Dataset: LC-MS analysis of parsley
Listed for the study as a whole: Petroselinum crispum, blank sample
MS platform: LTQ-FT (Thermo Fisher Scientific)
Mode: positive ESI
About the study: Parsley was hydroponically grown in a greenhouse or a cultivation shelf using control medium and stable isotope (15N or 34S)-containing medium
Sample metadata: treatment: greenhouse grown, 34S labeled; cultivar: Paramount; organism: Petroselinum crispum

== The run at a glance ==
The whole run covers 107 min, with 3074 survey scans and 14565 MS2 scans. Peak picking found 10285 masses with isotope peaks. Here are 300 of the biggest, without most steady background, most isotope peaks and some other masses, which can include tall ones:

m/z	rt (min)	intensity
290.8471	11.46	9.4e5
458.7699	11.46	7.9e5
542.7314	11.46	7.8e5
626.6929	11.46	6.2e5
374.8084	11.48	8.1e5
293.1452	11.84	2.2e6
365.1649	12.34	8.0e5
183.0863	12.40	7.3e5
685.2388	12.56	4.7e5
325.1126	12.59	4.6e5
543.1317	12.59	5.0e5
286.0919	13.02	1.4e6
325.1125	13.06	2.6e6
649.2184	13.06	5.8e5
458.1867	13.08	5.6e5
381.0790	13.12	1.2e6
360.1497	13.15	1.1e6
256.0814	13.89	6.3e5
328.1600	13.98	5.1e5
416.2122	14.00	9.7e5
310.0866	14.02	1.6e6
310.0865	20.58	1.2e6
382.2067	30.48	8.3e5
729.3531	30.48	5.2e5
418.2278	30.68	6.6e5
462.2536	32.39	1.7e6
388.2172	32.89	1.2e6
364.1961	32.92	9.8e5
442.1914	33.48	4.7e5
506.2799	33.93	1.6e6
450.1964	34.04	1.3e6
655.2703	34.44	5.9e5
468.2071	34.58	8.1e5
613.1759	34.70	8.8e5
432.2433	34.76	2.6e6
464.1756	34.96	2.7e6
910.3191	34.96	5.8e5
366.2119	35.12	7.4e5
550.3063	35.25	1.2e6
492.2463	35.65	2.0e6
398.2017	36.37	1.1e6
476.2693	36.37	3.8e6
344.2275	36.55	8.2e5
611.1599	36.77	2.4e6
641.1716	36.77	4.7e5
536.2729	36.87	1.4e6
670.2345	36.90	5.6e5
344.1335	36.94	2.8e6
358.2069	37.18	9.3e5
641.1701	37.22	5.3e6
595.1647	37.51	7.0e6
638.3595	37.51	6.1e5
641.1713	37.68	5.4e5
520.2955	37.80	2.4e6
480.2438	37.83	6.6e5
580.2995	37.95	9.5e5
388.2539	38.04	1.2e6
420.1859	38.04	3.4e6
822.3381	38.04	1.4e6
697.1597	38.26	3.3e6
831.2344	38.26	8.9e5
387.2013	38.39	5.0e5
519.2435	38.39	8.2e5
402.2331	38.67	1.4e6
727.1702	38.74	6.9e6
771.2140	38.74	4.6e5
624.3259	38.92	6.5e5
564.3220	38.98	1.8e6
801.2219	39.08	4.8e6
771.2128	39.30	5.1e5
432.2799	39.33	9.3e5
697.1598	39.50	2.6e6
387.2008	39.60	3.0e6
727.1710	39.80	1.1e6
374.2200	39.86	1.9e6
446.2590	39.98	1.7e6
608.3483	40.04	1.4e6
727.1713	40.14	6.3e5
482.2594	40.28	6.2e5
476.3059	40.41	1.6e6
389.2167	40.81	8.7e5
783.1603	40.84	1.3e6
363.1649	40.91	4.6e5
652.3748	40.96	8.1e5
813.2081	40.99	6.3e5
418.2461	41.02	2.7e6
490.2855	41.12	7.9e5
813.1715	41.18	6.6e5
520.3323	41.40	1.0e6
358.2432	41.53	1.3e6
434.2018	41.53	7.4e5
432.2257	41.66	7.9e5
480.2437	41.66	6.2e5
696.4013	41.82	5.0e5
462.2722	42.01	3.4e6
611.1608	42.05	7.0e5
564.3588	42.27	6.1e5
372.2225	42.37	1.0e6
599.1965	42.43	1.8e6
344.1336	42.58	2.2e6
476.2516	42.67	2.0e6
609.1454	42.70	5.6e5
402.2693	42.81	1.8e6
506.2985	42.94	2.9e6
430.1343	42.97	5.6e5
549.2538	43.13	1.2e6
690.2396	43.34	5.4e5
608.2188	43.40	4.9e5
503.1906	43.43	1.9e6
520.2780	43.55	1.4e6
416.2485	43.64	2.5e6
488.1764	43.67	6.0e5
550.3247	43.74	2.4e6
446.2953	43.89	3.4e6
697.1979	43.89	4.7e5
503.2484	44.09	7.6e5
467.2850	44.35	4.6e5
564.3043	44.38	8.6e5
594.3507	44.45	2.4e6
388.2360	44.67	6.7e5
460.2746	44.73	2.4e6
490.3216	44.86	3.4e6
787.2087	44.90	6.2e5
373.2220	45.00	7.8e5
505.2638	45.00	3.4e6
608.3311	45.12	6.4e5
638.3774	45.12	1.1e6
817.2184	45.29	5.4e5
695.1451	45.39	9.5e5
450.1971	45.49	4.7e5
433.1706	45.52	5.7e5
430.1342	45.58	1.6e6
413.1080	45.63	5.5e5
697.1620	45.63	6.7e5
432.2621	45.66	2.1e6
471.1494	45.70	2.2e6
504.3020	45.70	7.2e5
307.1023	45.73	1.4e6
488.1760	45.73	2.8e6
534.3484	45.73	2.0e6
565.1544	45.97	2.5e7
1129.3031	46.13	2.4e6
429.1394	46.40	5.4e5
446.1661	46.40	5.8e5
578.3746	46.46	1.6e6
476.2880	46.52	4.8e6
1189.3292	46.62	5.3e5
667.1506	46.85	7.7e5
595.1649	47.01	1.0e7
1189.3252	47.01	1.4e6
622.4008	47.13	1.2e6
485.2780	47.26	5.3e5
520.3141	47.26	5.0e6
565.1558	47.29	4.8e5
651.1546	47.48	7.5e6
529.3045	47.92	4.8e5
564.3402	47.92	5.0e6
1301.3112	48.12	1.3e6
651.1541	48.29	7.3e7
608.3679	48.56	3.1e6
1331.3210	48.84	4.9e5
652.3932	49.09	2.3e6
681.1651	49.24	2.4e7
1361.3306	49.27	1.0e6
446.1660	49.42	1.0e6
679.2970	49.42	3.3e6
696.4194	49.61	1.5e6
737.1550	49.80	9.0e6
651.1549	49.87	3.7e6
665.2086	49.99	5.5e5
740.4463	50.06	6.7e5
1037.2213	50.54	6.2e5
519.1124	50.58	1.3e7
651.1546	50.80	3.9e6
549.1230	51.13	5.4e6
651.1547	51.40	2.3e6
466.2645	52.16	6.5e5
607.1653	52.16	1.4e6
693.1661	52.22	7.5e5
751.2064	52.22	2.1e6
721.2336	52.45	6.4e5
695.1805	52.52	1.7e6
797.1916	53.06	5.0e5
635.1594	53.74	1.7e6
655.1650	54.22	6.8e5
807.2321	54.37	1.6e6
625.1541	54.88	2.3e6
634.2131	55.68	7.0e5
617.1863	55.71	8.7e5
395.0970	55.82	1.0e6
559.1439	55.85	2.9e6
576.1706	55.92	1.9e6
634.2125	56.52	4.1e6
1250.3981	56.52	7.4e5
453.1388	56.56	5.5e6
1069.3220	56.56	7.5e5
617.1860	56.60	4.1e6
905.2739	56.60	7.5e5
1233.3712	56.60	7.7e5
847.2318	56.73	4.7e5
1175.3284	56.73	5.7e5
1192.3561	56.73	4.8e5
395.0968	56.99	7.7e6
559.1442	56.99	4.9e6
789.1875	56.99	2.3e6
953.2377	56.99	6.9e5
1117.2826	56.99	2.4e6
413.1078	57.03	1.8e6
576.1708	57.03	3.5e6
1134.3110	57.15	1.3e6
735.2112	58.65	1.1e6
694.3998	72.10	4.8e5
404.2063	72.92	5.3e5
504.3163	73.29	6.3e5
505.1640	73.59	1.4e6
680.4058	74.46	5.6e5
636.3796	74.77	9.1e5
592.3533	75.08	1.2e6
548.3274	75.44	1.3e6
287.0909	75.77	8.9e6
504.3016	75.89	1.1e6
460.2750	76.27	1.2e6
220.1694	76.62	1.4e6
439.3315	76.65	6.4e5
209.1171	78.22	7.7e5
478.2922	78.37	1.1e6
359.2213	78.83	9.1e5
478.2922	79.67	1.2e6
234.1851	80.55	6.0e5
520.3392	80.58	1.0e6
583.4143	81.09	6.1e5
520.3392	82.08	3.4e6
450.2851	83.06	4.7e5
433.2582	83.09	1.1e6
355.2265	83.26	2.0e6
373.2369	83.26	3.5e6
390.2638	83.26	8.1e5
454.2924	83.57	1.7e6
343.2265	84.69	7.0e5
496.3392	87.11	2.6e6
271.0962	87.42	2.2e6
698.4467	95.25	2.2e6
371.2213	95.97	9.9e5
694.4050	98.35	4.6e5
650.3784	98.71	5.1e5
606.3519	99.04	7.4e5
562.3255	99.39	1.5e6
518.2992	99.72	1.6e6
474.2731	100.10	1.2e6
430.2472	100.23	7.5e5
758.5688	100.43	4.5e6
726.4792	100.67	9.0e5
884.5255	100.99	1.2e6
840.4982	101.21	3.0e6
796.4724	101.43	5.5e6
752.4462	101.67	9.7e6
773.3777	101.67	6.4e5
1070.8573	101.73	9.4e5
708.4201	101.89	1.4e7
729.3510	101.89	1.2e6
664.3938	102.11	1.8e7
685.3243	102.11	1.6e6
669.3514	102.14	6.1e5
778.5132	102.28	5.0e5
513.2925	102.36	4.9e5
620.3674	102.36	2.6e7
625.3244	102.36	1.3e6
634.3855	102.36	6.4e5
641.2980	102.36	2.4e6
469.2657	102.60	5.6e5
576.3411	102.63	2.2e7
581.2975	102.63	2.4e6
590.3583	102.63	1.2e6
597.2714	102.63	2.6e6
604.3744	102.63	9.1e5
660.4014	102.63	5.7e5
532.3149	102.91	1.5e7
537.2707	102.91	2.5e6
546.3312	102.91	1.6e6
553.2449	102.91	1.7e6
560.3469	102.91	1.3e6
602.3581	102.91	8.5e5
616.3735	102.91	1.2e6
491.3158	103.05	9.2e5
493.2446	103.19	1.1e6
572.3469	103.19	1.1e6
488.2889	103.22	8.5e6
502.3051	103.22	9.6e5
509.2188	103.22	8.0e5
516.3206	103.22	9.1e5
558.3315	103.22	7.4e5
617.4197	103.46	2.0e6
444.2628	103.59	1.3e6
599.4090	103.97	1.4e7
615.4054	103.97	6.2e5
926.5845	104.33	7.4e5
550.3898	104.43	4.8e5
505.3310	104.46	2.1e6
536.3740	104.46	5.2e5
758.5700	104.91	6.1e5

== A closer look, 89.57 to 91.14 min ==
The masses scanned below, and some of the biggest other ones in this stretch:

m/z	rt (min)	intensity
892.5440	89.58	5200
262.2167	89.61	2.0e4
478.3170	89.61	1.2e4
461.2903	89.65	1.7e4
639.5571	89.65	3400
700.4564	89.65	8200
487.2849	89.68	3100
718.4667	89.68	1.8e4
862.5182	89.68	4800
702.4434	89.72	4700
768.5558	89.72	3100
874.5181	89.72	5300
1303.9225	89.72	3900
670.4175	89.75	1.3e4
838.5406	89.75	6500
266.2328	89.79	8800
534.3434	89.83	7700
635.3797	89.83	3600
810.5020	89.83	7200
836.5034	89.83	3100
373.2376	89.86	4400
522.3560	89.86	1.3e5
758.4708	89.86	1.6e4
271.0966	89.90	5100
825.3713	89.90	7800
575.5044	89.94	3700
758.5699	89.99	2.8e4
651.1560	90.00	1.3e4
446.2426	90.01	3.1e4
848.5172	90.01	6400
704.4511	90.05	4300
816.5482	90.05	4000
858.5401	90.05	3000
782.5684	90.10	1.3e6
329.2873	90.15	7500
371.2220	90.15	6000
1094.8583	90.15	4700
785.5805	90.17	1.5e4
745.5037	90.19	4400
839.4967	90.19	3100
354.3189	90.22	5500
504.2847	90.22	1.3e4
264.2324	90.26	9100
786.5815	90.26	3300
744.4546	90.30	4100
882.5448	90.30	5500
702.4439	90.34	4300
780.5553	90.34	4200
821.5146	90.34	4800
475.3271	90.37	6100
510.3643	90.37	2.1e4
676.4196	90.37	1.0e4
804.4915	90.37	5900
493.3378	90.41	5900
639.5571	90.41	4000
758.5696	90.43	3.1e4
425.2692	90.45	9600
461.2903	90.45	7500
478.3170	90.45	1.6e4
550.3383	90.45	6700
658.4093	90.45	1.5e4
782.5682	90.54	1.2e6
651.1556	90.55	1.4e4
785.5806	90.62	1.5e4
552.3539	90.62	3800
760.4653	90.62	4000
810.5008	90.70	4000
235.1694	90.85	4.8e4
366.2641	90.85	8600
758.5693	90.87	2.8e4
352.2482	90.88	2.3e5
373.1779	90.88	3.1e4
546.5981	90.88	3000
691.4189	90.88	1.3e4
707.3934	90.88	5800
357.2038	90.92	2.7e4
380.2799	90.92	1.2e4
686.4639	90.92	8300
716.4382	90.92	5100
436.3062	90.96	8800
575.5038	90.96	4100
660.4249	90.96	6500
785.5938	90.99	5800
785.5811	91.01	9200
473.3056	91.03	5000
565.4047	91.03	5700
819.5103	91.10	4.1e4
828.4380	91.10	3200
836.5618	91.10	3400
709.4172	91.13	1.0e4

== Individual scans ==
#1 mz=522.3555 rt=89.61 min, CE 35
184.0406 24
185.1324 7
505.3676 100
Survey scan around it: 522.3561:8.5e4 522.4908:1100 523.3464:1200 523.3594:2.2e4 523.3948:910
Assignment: Ion formula probably C26H53NO7P+. This scan alone may not settle the call. Much of the strong signal is not assigned to this ion.

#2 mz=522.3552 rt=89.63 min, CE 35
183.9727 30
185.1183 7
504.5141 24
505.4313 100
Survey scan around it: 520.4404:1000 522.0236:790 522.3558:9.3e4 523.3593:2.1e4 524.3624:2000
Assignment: Ion formula probably C26H53NO7P+. Much of the strong signal is not assigned to this ion.

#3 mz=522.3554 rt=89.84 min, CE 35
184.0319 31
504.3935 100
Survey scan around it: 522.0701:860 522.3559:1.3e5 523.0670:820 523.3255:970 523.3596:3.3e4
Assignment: Ion formula probably C26H53NO7P+. This scan alone may not settle the call. Much of the strong signal is not assigned to this ion.

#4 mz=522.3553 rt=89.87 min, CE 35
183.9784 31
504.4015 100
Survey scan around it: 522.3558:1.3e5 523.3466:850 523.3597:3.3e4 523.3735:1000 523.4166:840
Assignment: Ion formula probably C26H53NO7P+. This scan alone may not settle the call. Much of the strong signal is not assigned to this ion.

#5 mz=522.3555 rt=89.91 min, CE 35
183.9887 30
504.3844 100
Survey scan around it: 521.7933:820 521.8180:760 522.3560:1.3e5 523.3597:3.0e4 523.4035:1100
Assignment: Ion formula probably C26H53NO7P+. This scan alone may not settle the call. Much of the strong signal is not assigned to this ion.

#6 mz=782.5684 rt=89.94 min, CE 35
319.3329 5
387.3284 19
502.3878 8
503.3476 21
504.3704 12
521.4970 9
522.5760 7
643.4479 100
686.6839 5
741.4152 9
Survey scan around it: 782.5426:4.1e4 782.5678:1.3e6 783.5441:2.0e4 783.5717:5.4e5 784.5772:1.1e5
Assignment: Ion formula probably C44H81NO8P+. Much of the strong signal is not assigned to this ion.

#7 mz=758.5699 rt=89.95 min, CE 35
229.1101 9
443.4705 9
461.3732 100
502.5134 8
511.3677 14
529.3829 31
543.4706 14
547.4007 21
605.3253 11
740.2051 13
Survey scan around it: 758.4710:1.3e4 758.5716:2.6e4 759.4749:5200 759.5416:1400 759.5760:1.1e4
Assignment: Ion formula probably C42H81NO8P+. This scan alone may not settle the call.

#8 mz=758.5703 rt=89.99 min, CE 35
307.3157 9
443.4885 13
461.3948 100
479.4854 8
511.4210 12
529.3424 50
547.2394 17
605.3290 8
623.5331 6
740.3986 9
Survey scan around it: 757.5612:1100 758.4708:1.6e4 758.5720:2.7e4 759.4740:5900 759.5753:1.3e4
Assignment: Ion formula probably C42H81NO8P+. This scan alone may not settle the call.

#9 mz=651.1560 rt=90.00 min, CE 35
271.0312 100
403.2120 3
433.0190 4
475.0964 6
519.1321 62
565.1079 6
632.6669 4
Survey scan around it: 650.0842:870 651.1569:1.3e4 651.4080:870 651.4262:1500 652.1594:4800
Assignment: Ranked ion formulas (unconfirmed): C21H37N2O17P2+ 0.32. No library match.

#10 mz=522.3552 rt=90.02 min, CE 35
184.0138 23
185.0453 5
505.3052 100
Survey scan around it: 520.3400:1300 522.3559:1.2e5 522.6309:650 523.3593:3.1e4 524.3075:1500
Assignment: Ion formula probably C26H53NO7P+. This scan alone may not settle the call. Much of the strong signal is not assigned to this ion.

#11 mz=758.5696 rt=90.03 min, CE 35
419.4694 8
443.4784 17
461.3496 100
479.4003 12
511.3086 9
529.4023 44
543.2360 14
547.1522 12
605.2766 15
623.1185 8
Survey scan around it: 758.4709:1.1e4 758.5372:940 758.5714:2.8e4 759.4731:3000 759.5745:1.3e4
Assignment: Ion formula probably C42H81NO8P+. (p = 0.85). Class: Glycerophospholipids.
Peaks:
461.3496 C28H47NO4+•
529.4023 C30H58O5P+

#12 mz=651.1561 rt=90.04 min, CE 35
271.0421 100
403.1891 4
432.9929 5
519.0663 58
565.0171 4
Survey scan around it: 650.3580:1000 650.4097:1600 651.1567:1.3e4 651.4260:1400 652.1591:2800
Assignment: Ranked ion formulas (unconfirmed): C21H37N2O17P2+ 0.64. Top candidate: [M+H]+ of C21H36N2O17P2. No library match.

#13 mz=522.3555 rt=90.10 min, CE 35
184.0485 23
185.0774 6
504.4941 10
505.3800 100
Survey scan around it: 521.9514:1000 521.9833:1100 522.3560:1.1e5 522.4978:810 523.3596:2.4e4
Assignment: Ion formula probably C26H53NO7P+. This scan alone may not settle the call. Much of the strong signal is not assigned to this ion.

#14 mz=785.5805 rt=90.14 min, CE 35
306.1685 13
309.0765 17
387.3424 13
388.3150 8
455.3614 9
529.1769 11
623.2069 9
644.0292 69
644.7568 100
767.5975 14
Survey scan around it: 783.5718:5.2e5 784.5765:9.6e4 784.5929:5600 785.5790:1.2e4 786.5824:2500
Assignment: Ion formula probably C43H82N2O8P+. Much of the strong signal is not assigned to this ion.

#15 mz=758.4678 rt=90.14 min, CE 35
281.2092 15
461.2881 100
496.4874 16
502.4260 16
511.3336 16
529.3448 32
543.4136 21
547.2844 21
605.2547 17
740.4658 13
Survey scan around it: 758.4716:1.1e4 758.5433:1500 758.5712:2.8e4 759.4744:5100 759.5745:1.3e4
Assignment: Ion formula probably C39H68NO13+. (p = 0.66) The spectrum may be mixed.
Peaks:
461.2881 C27H41O6+
496.4874 C35H62N+
502.4260 C32H56NO3+

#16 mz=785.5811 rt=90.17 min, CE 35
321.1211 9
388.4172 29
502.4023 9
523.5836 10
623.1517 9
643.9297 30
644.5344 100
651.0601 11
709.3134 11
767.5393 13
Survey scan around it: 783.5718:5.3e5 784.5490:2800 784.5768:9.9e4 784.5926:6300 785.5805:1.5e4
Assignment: Ion formula probably C43H82N2O8P+.

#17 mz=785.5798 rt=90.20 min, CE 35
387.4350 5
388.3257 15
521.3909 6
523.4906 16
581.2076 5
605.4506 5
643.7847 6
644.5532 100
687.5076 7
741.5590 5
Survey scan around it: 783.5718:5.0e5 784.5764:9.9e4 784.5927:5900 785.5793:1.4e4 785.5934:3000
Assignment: A weak lead: PE 38:4, C43H78NO8P, [M+NH4]+. (p = 0.57).
Peaks:
687.5076 C37H72N2O7P+ (loss of C6H10O)

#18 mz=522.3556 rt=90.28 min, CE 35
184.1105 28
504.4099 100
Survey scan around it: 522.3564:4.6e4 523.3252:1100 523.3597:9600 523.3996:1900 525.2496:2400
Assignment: Ion formula probably C26H53NO7P+. This scan alone may not settle the call. Much of the strong signal is not assigned to this ion.

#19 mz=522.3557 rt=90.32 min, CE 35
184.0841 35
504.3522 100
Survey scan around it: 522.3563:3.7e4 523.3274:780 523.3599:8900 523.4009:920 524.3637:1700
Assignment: Ion formula probably C26H53NO7P+. This scan alone may not settle the call.

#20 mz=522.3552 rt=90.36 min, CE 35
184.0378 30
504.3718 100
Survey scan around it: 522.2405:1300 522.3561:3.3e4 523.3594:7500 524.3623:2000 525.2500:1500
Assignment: Ion formula probably C26H53NO7P+. Much of the strong signal is not assigned to this ion.

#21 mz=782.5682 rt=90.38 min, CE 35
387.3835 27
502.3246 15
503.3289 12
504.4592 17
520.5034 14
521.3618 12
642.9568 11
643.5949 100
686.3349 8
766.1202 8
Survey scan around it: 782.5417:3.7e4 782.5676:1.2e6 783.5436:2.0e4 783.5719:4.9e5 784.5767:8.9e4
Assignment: Ion formula probably C44H81NO8P+. (p = 0.57).
Peaks:
387.3835 C24H51O3+
521.3618 C27H54O7P+

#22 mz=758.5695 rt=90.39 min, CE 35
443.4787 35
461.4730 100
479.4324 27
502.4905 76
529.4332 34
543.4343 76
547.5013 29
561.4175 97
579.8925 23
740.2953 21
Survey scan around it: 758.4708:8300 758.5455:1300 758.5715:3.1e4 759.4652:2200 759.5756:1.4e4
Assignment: Ion formula probably C42H81NO8P+. This scan alone may not settle the call.

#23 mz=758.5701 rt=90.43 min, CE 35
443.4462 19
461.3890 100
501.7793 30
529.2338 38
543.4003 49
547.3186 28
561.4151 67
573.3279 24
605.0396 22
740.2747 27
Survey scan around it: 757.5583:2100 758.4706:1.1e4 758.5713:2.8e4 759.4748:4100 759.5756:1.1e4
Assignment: Probably PC 34:2, C42H80NO8P, as [M+H]+.

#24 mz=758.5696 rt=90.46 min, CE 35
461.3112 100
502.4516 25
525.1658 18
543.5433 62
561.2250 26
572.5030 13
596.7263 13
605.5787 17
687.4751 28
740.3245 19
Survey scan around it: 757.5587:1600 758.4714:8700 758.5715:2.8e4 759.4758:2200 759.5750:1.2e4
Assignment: Ion formula probably C42H81NO8P+. This scan alone may not settle the call.

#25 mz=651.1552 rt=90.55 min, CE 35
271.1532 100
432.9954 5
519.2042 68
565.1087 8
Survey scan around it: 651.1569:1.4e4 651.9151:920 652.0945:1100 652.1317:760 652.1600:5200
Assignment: Ranked ion formulas (unconfirmed): C37H26F3N2O4S+ 0.35. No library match.

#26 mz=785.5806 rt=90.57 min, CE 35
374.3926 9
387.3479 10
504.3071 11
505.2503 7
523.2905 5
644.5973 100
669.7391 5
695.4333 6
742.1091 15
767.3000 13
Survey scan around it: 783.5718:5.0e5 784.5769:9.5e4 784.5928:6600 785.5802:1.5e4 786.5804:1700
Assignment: Ion formula probably C43H82N2O8P+.
Peaks:
387.3479 C23H47O4+
504.3071 C25H47NO7P+
644.5973 C42H78NO3+ (loss of CH4NO5P)

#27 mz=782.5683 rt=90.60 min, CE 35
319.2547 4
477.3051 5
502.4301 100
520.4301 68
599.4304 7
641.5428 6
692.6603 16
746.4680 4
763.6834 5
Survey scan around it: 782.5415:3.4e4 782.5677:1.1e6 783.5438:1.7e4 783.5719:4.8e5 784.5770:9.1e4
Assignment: Ion formula probably C44H81NO8P+. (p = 0.55)

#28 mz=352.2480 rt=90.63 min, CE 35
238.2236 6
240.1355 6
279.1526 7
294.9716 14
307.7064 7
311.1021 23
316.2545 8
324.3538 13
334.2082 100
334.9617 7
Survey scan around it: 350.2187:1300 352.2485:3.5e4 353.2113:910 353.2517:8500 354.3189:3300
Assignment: Ion formula probably C20H34NO4+. Much of the strong signal is not assigned to this ion.

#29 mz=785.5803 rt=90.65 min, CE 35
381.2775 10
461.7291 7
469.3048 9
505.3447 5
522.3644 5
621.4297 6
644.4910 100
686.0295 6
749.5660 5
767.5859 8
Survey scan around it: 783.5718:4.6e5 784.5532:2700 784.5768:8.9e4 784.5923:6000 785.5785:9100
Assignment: A weak lead: PE 38:4, C43H78NO8P, [M+NH4]+. (p = 0.57).
Peaks:
469.3048 C21H46N2O7P+

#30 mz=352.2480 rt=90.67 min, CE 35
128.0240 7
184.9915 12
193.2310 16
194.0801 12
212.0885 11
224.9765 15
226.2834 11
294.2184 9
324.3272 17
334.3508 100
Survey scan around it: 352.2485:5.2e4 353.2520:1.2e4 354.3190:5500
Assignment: Ion formula probably C20H34NO4+. Much of the strong signal is not assigned to this ion.

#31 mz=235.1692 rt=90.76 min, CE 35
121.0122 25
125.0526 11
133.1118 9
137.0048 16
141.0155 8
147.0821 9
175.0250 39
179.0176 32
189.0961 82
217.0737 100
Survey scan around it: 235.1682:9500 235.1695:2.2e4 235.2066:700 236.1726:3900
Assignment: Ion formula probably C15H23O2+. This scan alone may not settle the call. Much of the strong signal is not assigned to this ion.

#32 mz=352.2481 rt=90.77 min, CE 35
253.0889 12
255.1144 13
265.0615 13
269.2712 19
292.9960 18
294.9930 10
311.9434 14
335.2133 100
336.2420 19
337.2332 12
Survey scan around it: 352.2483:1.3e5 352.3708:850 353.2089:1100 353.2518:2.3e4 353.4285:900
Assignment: Ion formula probably C20H34NO4+. Much of the strong signal is not assigned to this ion.

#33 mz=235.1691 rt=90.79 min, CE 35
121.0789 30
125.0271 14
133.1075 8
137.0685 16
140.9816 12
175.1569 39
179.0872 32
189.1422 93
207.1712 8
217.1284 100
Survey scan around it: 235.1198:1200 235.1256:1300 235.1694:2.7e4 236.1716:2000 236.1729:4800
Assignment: Ion formula probably C15H23O2+. This scan alone may not settle the call. Much of the strong signal is not assigned to this ion.

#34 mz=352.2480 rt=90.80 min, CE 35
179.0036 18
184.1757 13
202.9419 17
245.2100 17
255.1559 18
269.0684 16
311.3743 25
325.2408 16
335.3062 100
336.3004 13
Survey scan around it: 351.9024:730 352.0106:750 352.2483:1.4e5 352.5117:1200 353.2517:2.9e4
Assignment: Ion formula probably C20H34NO4+. Much of the strong signal is not assigned to this ion.

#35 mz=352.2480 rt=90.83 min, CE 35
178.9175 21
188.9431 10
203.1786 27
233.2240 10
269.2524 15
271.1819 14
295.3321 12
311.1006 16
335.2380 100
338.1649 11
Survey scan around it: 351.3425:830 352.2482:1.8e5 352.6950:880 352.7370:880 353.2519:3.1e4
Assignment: Ion formula probably C20H34NO4+. Much of the strong signal is not assigned to this ion.

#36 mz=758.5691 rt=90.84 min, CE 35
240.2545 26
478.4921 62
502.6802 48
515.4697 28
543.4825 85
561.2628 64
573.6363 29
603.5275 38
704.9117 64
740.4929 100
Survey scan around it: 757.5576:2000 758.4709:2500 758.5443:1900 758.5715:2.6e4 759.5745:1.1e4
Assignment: Ion formula probably C42H81NO8P+. Much of the strong signal is not assigned to this ion.

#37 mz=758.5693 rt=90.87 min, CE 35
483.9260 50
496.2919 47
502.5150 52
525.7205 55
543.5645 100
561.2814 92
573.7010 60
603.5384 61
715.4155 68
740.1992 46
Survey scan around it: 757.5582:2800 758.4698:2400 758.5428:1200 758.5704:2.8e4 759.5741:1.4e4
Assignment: Ion formula probably C42H81NO8P+. Much of the strong signal is not assigned to this ion.

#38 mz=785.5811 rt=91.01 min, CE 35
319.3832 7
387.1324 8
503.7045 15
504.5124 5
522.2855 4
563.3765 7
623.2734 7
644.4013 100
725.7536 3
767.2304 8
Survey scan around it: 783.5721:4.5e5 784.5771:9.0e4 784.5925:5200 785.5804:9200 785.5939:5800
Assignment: Ion formula probably C43H82N2O8P+. Much of the strong signal is not assigned to this ion.

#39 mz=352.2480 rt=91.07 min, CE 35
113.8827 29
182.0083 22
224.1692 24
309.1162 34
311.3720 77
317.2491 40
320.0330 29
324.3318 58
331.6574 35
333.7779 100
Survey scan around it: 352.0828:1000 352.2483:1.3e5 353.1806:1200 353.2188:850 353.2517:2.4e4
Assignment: Ion formula probably C20H34NO4+. Much of the strong signal is not assigned to this ion.

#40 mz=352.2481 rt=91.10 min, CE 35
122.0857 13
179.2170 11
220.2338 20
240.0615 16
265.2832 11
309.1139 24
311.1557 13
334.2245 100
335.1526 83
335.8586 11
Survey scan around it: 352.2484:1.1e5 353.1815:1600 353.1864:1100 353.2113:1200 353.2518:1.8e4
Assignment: Ion formula probably C20H34NO4+. Much of the strong signal is not assigned to this ion.

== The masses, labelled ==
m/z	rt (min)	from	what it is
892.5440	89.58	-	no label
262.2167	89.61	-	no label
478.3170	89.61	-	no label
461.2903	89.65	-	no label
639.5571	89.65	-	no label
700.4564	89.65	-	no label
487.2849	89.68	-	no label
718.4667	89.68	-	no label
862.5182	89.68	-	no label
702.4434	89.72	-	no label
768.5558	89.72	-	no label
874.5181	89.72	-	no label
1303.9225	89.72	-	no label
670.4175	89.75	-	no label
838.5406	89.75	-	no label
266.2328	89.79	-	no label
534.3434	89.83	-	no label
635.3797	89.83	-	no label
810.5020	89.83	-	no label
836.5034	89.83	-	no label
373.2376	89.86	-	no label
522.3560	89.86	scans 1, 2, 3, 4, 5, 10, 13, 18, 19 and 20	tentatively C26H53NO7P+ (the spectrum may be mixed)
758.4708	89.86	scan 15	tentatively C39H68NO13+ (the spectrum may be mixed)
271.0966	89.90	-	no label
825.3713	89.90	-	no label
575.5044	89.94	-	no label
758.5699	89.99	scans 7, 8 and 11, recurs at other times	tentatively C42H81NO8P+ (perhaps background, or a peak's tail)
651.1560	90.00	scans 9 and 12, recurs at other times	no label (perhaps background, or a peak's tail)
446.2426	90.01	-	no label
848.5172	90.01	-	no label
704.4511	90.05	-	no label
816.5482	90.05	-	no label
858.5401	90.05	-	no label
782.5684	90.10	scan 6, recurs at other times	tentatively C44H81NO8P+ (the spectrum may be mixed) (perhaps background, or a peak's tail)
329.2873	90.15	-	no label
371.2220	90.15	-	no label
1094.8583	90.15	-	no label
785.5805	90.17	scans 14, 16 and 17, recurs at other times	tentatively PE 38:4, C43H78NO8P [M+NH4]+ (perhaps background, or a peak's tail)
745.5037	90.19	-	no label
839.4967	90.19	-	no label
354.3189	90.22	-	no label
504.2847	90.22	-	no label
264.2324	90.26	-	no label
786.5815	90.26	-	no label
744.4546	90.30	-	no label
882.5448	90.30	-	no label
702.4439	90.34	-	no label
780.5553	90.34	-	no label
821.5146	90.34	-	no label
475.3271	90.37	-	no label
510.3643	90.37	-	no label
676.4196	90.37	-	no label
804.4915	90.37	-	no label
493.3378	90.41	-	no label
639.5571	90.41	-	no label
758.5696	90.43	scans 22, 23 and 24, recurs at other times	likely PC 34:2, C42H80NO8P [M+H]+ (perhaps background, or a peak's tail)
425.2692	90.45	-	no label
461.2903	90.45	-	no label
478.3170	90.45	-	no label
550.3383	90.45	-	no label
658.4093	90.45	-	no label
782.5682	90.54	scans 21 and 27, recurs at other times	tentatively C44H81NO8P+ (perhaps background, or a peak's tail)
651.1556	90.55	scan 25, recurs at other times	no label (perhaps background, or a peak's tail)
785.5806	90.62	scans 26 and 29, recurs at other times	tentatively PE 38:4, C43H78NO8P [M+NH4]+ (perhaps background, or a peak's tail)
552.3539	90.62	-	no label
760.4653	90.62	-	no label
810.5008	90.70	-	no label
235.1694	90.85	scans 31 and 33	tentatively C15H23O2+ (the spectrum may be mixed)
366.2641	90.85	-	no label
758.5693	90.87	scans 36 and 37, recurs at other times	tentatively C42H81NO8P+ (the spectrum may be mixed) (perhaps background, or a peak's tail)
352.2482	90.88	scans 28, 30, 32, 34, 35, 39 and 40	tentatively C20H34NO4+ (the spectrum may be mixed), which with 357.2038, 373.1779, 691.4189, 686.4639 and 707.3934 fits [M+NH4]+ of C20H30O4
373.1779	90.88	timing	probably [M+K]+ of the molecule that gives 352.2482 (tentatively C20H30O4)
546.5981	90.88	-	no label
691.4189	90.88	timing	probably [2M+Na]+ of the molecule that gives 352.2482 (tentatively C20H30O4)
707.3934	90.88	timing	probably [2M+K]+ of the molecule that gives 352.2482 (tentatively C20H30O4)
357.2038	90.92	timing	probably [M+Na]+ of the molecule that gives 352.2482 (tentatively C20H30O4)
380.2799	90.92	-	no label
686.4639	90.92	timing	probably [2M+NH4]+ of the molecule that gives 352.2482 (tentatively C20H30O4)
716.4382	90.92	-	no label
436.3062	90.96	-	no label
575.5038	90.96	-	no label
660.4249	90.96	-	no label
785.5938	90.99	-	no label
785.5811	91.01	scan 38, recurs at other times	tentatively C43H82N2O8P+ (the spectrum may be mixed) (perhaps background, or a peak's tail)
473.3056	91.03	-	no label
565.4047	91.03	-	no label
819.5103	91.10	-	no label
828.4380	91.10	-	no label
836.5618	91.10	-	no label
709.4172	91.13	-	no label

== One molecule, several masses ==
- At 90.88 min, 6 masses probably come from one molecule, C20H30O4: 352.2482 [M+NH4]+, 357.2038 [M+Na]+, 373.1779 [M+K]+, 691.4189 [2M+Na]+, 686.4639 [2M+NH4]+ and 707.3934 [2M+K]+.